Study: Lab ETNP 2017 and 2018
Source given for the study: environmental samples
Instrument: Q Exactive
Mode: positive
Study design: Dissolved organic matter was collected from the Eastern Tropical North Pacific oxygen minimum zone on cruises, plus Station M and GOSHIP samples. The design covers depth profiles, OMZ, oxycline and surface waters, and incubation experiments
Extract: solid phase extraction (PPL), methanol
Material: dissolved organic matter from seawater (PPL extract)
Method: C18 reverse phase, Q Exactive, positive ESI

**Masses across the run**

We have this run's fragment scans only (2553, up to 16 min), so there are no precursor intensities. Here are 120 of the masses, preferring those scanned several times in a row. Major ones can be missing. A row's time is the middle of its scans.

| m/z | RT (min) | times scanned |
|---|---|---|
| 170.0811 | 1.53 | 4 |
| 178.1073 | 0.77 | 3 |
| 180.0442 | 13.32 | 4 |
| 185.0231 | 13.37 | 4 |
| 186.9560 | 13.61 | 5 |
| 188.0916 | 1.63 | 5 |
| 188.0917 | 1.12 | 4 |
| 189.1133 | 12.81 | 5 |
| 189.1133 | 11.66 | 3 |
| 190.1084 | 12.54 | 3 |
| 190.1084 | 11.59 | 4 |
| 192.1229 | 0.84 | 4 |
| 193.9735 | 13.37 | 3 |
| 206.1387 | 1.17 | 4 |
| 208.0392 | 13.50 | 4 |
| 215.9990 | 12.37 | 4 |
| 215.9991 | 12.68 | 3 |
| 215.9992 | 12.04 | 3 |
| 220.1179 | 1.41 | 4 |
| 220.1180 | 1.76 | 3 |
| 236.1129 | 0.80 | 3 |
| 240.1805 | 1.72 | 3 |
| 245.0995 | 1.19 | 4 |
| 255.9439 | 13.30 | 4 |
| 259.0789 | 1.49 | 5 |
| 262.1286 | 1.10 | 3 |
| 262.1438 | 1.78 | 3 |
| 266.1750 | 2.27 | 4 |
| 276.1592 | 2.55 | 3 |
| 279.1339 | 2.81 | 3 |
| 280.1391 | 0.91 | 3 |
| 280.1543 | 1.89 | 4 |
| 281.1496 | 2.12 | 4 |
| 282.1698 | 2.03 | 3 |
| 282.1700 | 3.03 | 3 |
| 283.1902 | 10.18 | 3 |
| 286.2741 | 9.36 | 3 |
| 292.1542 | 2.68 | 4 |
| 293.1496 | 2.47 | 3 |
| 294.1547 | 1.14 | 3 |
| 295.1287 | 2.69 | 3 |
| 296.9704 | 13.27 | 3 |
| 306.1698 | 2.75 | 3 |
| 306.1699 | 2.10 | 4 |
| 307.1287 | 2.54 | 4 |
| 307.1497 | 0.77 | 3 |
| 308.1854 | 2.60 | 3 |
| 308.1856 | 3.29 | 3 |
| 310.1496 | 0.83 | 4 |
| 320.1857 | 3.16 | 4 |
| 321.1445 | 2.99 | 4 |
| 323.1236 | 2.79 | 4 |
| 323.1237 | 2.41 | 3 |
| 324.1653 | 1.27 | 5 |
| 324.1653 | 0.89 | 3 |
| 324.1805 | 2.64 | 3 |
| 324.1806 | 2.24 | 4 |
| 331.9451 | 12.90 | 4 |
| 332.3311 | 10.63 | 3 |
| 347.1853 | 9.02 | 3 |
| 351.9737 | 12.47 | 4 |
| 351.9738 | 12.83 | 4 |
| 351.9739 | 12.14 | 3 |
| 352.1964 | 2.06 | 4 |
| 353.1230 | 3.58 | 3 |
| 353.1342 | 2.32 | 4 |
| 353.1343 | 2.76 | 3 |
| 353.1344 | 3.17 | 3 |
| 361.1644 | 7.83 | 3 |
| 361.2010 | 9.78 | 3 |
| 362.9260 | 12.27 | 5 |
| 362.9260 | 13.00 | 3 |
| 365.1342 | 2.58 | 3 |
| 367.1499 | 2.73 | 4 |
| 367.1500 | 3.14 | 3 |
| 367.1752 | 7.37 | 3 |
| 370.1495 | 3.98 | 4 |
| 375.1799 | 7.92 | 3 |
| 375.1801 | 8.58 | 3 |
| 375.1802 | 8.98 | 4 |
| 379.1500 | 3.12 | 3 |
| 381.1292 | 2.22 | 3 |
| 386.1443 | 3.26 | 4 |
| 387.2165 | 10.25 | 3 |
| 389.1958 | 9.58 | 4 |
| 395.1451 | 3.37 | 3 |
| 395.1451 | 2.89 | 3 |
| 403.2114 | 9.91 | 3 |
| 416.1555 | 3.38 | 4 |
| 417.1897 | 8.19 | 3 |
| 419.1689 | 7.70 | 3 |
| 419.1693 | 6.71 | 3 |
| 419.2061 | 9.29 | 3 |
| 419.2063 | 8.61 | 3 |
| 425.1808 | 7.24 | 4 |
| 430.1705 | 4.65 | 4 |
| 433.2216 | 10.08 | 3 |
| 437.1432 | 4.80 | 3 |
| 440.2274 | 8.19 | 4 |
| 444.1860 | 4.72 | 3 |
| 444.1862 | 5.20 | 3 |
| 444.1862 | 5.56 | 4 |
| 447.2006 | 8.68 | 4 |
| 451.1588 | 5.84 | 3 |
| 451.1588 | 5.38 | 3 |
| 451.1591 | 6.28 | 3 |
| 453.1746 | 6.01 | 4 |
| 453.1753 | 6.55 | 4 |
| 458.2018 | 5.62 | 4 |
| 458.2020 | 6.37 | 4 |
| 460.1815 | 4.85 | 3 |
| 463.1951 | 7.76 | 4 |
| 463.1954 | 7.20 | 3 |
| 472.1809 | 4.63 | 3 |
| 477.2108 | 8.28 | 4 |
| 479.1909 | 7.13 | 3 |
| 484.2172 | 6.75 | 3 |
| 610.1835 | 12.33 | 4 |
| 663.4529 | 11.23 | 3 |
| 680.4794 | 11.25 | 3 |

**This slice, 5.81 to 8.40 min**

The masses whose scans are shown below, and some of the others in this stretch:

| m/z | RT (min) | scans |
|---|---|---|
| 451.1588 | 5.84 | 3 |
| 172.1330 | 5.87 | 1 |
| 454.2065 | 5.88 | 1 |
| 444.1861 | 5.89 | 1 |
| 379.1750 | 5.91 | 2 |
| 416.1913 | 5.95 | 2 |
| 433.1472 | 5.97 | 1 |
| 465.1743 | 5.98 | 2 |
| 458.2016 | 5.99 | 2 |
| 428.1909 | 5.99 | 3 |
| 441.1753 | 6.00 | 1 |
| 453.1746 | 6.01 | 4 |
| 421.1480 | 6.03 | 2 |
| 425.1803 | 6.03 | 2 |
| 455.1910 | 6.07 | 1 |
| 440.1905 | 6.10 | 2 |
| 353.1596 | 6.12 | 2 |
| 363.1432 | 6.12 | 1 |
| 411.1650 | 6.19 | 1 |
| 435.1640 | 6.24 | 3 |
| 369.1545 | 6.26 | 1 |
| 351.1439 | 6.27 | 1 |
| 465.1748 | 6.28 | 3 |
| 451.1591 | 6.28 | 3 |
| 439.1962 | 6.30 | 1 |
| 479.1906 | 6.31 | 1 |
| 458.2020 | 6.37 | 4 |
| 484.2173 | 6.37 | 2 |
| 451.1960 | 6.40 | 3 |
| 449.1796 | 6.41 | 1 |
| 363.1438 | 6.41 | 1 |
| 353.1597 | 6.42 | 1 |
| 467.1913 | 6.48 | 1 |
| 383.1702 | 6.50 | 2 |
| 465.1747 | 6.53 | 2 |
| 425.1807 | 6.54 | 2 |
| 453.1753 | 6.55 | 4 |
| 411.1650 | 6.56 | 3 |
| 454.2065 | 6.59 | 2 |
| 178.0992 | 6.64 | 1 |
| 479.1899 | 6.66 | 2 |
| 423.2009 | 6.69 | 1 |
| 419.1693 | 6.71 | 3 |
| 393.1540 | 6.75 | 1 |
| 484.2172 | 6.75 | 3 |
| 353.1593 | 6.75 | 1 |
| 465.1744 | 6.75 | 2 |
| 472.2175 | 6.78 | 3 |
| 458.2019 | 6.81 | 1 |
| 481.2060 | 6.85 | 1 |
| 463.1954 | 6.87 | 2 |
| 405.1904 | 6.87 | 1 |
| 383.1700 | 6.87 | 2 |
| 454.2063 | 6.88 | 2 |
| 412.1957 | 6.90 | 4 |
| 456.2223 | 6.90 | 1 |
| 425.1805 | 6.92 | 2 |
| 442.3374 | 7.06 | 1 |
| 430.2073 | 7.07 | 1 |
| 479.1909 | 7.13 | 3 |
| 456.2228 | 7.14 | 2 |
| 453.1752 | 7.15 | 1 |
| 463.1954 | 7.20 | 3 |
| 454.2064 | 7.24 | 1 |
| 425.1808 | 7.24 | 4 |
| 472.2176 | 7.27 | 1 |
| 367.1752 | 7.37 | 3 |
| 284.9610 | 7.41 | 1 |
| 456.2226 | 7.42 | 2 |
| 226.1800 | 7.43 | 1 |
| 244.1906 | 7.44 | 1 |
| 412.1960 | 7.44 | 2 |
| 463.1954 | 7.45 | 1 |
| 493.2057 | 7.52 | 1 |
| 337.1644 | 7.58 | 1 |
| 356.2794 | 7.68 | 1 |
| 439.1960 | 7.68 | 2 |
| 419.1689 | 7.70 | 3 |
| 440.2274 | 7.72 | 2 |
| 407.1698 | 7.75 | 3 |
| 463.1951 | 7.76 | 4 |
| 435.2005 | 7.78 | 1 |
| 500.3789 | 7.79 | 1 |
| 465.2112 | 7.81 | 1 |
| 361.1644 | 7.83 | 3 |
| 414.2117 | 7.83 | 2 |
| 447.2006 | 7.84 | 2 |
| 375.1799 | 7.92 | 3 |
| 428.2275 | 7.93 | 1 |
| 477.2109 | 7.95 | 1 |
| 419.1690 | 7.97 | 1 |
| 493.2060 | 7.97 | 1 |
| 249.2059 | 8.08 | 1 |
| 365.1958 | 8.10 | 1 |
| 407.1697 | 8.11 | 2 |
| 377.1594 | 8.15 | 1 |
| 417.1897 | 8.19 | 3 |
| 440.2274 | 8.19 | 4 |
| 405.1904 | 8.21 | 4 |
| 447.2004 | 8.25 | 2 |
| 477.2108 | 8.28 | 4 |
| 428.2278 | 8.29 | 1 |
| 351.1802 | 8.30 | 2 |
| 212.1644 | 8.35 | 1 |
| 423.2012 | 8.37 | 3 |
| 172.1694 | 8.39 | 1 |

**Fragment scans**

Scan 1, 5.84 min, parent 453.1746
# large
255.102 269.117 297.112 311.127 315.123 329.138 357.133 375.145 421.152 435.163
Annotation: Mass differences fit H2O to 435.163. C22H29O10+; most likely C22H28O10 as [M+H]+. No structure assigned.

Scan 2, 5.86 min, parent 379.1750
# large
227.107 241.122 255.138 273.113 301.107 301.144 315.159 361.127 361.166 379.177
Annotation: Mass differences fit CH2O2 + H2O to 315.159. C20H27O7+; most likely C20H26O7 as [M+H]+. No structure assigned.

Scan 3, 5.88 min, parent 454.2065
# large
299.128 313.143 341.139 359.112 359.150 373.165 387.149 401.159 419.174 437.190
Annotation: C22H32NO9+; most likely C22H28O9 as [M+NH4]+. No structure assigned.

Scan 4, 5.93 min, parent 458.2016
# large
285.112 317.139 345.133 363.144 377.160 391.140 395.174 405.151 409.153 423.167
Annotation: C21H32NO10+; most likely C21H28O10 as [M+NH4]+. No structure assigned.

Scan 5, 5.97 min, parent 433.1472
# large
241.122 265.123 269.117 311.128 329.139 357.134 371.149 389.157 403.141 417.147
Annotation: Mass differences fit CO2 to 389.157. C20H26NaO9+; most likely C20H26O9 as [M+Na]+. No structure assigned. This ion alone may not settle the call.

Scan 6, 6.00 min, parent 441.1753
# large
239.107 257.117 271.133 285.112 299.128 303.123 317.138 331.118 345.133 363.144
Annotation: Elutes with scan 4, and the two masses fit one molecule, C21H28O10, as [M+NH4]+ there and [M+H]+ here. So this ion is probably C21H29O10+.

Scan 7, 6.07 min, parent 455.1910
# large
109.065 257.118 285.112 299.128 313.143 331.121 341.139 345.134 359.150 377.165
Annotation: Best ion formula, uncertain: C22H31O10+.

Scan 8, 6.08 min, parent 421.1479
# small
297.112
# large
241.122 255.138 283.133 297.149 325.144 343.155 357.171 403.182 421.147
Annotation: Composition C21H25O9+; not identified further. A better scan would help confirm this.

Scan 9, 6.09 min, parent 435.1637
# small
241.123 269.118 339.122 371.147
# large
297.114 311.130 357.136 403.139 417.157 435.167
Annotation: Mass differences fit CH4O to 403.139. Best ion formula, uncertain: C22H27O9+. A better scan would help confirm this.

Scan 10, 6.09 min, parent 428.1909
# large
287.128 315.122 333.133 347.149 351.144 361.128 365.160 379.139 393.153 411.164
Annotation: Mass differences fit NH3 to 411.164. C20H30NO9+; most likely C20H26O9 as [M+NH4]+. No structure assigned.

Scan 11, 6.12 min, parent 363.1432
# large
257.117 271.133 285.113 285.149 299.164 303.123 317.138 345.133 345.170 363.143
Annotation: Mass differences fit H2O to 345.133, CH2O2 to 317.138, C2H4O2 to 303.123. C19H23O7+; most likely C19H22O7 as [M+H]+. No structure assigned.

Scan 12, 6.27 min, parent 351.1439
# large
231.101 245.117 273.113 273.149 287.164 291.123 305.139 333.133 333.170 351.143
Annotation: Mass differences fit H2O to 333.133, CH2O2 to 305.139, C2H4O2 to 291.123. C18H23O7+; most likely C18H22O7 as [M+H]+. No structure assigned.

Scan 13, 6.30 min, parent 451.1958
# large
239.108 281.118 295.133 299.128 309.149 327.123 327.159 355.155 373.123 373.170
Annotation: Best ion formula, uncertain: C23H31O9+.

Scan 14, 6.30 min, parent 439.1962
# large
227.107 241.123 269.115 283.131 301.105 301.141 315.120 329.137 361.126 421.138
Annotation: Composition C22H31O9+; not identified further. This ion alone may not settle the call.

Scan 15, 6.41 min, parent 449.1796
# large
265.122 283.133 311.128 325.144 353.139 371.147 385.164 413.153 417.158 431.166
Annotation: Reads as metal adduct ion.

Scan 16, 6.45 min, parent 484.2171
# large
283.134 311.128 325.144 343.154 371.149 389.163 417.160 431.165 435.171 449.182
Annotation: Composition C23H34NO10+; not identified further.

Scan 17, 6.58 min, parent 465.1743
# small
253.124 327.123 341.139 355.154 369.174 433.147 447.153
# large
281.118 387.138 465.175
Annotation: Mass differences fit CH4O to 433.147. Best ion formula, uncertain: C23H29O10+. A better scan would help confirm this.

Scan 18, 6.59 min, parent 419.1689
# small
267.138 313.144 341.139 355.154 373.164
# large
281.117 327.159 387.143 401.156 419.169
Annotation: Mass differences fit CH4O to 387.143, CH2O2 to 373.164, CH2O2 + H2O to 355.154. Composition C22H27O8+; not identified further. A better scan would help confirm this.

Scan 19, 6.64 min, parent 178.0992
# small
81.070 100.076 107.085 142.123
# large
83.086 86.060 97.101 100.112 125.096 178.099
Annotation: Mass differences fit HCl to 142.123. [M+H]+ of C8H16ClNO; best candidate, uncertain: 8-chlorooctanamide, NC(=O)CCCCCCCCl. Class: Fatty Acyls.
Candidates for C8H16ClNO [M+H]+, with the chance of each: 8-chlorooctanamide, NC(=O)CCCCCCCCl (64%) | not listed (36%)

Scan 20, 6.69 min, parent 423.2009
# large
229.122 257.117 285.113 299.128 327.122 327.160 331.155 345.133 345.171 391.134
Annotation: Reads as calcium adduct ion (CaC16H35N2O8+).

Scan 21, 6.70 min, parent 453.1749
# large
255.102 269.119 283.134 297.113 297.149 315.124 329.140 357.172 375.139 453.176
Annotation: C22H29O10+; most likely C22H28O10 as [M+H]+. No structure assigned.

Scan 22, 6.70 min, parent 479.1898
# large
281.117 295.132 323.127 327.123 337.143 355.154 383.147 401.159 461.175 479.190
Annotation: Best ion formula, uncertain: C24H31O10+. A better scan would help confirm this.

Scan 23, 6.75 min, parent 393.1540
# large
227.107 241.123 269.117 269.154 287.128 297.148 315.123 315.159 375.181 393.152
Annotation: C20H25O8+; most likely C20H24O8 as [M+H]+. No structure assigned.

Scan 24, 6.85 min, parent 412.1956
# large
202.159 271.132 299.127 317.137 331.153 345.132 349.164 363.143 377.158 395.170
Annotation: Mass differences fit NH3 to 395.170, H2O + NH3 to 377.158. Composition C20H30NO8+; not identified further.

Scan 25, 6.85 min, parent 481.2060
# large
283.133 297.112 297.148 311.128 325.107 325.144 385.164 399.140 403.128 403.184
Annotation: Best ion formula, uncertain: C24H33O10+. This ion alone may not settle the call.

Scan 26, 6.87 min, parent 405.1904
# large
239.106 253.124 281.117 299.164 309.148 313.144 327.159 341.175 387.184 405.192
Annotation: Mass differences fit CH2O2 + H2O to 341.175. C22H29O7+; most likely C22H28O7 as [M+H]+. No structure assigned.

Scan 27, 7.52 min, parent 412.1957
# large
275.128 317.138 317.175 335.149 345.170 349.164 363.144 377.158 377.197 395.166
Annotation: Mass differences fit H2O + NH3 to 377.158. C20H30NO8+; most likely C20H26O8 as [M+NH4]+. No structure assigned.

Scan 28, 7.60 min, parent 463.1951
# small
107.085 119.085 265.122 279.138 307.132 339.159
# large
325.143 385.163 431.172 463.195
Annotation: Best ion formula, uncertain: C24H31O9+.
Candidates for C24H30O9 [M+H]+, with the chance of each: COC(=O)C1CC(OC(C)=O)C(=O)C2C1(C)CCC1C(=O)OC(c3ccoc3CO)CC12C (19%) | COC(=O)C1CC(OC(C)=O)C(=O)C2C1(C)CCC1C(=O)OC(C(O)c3ccco3)CC12C (15%) | not listed (66%)

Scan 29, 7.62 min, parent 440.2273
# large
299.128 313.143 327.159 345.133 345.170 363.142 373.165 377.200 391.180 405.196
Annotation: C22H34NO8+; most likely C22H30O8 as [M+NH4]+. No structure assigned.

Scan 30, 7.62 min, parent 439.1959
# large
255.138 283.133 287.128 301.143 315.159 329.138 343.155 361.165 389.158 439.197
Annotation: Composition C22H31O9+; not identified further.

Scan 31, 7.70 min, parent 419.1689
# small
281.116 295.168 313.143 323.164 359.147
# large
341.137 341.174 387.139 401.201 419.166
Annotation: Mass differences fit C2H4O2 to 359.147. C20H28NaO8+; most likely C20H28O8 as [M+Na]+. No structure assigned. This ion alone may not settle the call.

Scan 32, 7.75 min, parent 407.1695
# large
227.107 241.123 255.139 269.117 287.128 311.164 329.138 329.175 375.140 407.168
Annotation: Mass differences fit C6H12O6 to 227.107. [M+H]+ of C21H26O8; a weak lead is Ailantinol A, COC(=O)C(C)C1CC(=O)OC2CC3C(C)=CC(=O)C(O)C3(C)C3C(=O)OCC213 or something close to it.

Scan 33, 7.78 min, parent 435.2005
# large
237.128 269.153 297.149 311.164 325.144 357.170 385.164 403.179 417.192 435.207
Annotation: C23H31O8+; most likely C23H30O8 as [M+H]+. No structure assigned.

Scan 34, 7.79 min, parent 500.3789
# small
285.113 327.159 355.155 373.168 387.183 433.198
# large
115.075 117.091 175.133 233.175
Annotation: [M+NH4]+ of C24H50O9; best candidate, uncertain: PPG (8), CC(O)COC(C)COC(C)COC(C)COC(C)COC(C)COC(C)COC(C)CO. Class: Organooxygen compounds.
Candidates for C24H50O9 [M+NH4]+, with the chance of each: PPG (8), CC(O)COC(C)COC(C)COC(C)COC(C)COC(C)COC(C)COC(C)CO (63%) | not listed (37%)

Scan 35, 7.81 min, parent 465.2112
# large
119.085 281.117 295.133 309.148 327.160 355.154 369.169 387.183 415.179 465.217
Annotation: Best ion formula, uncertain: C24H33O9+.
Candidates for C24H32O9 [M+H]+, with the chance of each: Renillafoulin A, CC(=O)OC1CCC(C)=CC2OC(=O)C(C)C2(O)C(OC(C)=O)C2C(C)(O)C(=O)C=CC12C (20%) | not listed (80%)

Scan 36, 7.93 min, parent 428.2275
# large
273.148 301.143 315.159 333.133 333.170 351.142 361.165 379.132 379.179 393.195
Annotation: C21H34NO8+; most likely C21H30O8 as [M+NH4]+. No structure assigned.

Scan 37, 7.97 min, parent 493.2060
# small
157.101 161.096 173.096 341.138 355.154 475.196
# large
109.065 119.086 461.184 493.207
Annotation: Mass differences fit H2O to 475.196. Best ion formula, uncertain: C25H33O10+.

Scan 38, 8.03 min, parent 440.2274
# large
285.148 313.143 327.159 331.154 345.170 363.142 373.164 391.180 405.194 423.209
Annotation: C22H34NO8+; most likely C22H30O8 as [M+NH4]+. No structure assigned.

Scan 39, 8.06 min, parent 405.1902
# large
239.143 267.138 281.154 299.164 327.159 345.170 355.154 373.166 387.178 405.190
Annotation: Mass differences fit C2H4O2 to 345.170. C22H29O7+; most likely C22H28O7 as [M+H]+. No structure assigned.

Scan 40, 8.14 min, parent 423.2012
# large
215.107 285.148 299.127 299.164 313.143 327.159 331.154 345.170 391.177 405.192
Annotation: Mass differences fit H2O to 405.192. C22H31O8+; most likely C22H30O8 as [M+H]+. No structure assigned.

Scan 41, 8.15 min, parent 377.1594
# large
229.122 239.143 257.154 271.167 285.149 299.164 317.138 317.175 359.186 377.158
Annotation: Mass differences fit C2H4O2 to 317.138. Best ion formula, uncertain: C20H25O7+. Possibly formed in the source.

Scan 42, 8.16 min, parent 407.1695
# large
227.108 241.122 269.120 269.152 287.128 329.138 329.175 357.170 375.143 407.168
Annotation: Mass differences fit CH4O to 375.143, C6H12O6 to 227.108. [M+H]+ of C21H26O8; a weak lead is Ailantinol A, COC(=O)C(C)C1CC(=O)OC2CC3C(C)=CC(=O)C(O)C3(C)C3C(=O)OCC213 or something close to it.
Candidates for C21H26O8 [M+H]+, with the chance of each: Ailantinol A, COC(=O)C(C)C1CC(=O)OC2CC3C(C)=CC(=O)C(O)C3(C)C3C(=O)OCC213 (27%) | COC(=O)CC1C(C)C(=O)OC2CC3C(C)=CC(=O)C(O)C3(C)C3C(=O)OCC213 (5%) | not listed (68%)

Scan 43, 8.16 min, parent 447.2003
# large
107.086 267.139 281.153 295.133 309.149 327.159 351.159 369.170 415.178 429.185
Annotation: Best ion formula, uncertain: C24H31O8+.

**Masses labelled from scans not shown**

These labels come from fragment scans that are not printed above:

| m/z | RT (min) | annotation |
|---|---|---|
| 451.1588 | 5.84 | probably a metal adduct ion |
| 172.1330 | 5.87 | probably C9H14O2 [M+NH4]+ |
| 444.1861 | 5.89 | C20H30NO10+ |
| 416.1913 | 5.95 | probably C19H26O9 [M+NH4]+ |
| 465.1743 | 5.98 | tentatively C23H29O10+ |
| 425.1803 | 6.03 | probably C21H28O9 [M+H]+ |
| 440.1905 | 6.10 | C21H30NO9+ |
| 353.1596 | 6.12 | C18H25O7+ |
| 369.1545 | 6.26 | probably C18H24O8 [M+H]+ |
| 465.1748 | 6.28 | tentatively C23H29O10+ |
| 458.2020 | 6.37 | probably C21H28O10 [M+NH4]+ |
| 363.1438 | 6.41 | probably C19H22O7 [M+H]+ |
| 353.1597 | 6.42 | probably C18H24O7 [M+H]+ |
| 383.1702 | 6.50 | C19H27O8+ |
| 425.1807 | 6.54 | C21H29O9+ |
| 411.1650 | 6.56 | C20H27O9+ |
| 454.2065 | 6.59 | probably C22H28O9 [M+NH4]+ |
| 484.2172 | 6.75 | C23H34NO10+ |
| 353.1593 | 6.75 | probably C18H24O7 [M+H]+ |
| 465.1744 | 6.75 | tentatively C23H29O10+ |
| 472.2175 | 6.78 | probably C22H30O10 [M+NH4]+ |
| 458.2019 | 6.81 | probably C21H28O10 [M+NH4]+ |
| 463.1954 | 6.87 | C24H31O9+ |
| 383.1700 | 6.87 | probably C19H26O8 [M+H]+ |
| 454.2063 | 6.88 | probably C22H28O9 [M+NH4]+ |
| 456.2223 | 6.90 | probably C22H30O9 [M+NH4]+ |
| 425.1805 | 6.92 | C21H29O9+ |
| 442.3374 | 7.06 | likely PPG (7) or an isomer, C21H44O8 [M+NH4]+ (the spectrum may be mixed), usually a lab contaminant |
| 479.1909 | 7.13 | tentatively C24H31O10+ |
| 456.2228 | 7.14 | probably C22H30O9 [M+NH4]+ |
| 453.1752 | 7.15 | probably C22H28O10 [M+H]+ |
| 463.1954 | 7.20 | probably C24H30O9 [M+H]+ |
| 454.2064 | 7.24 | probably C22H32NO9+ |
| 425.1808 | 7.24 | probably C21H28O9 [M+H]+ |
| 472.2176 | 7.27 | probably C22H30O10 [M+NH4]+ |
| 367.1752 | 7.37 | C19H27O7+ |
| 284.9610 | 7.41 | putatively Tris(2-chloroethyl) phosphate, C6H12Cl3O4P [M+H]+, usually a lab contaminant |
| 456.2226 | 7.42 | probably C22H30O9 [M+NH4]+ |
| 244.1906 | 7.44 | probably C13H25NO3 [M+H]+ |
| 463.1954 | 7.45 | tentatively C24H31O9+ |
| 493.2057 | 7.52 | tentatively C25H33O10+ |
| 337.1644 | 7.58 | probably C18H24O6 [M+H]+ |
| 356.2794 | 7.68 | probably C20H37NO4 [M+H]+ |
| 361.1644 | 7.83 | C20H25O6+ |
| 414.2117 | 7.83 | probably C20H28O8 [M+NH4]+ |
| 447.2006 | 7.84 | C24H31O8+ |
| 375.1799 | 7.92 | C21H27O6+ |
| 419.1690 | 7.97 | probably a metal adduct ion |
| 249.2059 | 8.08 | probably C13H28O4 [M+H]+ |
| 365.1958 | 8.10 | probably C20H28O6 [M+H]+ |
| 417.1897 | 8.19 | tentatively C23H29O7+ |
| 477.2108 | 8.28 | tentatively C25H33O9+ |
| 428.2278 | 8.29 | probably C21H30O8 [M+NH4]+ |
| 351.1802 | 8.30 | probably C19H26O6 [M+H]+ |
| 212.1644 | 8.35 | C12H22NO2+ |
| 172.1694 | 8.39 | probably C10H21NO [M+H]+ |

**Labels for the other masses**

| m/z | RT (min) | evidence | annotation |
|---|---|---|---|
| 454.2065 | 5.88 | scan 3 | probably C22H28O9 [M+NH4]+ |
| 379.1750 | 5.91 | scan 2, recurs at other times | probably C20H26O7 [M+H]+ (perhaps background, or a peak's tail) |
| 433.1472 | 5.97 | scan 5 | probably C20H26O9 [M+Na]+ |
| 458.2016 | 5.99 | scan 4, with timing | probably [M+NH4]+ of the molecule that gives 441.1753 (C21H28O10) |
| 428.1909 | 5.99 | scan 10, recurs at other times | probably C20H26O9 [M+NH4]+ (perhaps background, or a peak's tail) |
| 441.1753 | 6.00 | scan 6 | probably C21H28O10 [M+H]+ |
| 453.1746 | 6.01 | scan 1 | probably C22H28O10 [M+H]+ |
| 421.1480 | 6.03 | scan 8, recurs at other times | probably C21H25O9+ (perhaps background, or a peak's tail) |
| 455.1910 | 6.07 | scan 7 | tentatively C22H31O10+ |
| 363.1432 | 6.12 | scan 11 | probably C19H22O7 [M+H]+ |
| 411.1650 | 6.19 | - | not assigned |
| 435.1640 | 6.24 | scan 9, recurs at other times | tentatively C22H27O9+ (perhaps background, or a peak's tail) |
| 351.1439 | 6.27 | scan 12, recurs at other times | probably C18H22O7 [M+H]+ (perhaps background, or a peak's tail) |
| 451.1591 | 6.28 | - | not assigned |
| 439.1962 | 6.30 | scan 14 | probably C22H31O9+ |
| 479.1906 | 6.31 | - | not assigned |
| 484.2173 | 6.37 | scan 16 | probably C23H34NO10+ |
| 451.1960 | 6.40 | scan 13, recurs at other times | tentatively C23H31O9+ (perhaps background, or a peak's tail) |
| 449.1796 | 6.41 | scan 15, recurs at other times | probably a metal adduct ion (perhaps background, or a peak's tail) |
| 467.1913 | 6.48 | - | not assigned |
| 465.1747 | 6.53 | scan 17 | tentatively C23H29O10+ |
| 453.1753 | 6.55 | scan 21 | probably C22H28O10 [M+H]+ |
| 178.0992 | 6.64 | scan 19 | tentatively 8-chlorooctanamide, C8H16ClNO [M+H]+ |
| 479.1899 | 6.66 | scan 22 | tentatively C24H31O10+ |
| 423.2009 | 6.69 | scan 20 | probably a calcium adduct ion |
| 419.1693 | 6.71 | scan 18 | probably C22H27O8+ |
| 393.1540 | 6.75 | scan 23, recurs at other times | probably C20H24O8 [M+H]+ (perhaps background, or a peak's tail) |
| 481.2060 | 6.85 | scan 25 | tentatively C24H33O10+ |
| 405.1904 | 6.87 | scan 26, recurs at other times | probably C22H28O7 [M+H]+ (perhaps background, or a peak's tail) |
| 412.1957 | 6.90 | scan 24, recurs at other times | C20H30NO8+ (perhaps background, or a peak's tail) |
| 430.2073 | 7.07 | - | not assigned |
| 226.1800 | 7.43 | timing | probably [M+H-H2O]+ of the molecule that gives 244.1906 (C13H25NO3) |
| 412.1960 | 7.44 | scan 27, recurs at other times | probably C20H26O8 [M+NH4]+ (perhaps background, or a peak's tail) |
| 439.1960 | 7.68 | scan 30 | C22H31O9+ |
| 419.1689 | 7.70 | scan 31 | probably C20H28O8 [M+Na]+ |
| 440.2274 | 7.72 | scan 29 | probably C22H30O8 [M+NH4]+ |
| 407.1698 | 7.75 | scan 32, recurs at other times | tentatively Ailantinol A or an isomer, C21H26O8 [M+H]+ (perhaps background, or a peak's tail) |
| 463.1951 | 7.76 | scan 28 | tentatively C24H31O9+ |
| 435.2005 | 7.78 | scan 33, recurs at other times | probably C23H30O8 [M+H]+ (perhaps background, or a peak's tail) |
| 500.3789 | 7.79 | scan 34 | tentatively PPG (8), C24H50O9 [M+NH4]+, usually a lab contaminant |
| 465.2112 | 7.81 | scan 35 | tentatively C24H33O9+ |
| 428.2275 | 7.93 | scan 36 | probably C21H30O8 [M+NH4]+ |
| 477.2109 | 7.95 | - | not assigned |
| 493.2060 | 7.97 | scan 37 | tentatively C25H33O10+ |
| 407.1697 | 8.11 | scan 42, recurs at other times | tentatively Ailantinol A or an isomer, C21H26O8 [M+H]+ (perhaps background, or a peak's tail) |
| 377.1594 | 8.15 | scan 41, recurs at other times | tentatively C20H25O7+ (perhaps background, or a peak's tail) |
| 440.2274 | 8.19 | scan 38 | probably C22H30O8 [M+NH4]+ |
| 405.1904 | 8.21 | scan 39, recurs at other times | probably C22H28O7 [M+H]+ (perhaps background, or a peak's tail) |
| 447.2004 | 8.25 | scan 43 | tentatively C24H31O8+ |
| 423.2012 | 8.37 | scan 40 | probably C22H30O8 [M+H]+ |

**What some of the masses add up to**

- At 6.00 min, 2 masses probably come from one molecule, C21H28O10: 441.1753 [M+H]+ and 458.2016 [M+NH4]+.
- At 7.44 min, 2 masses probably come from one molecule, C13H25NO3: 244.1906 [M+H]+ and 226.1800 [M+H-H2O]+.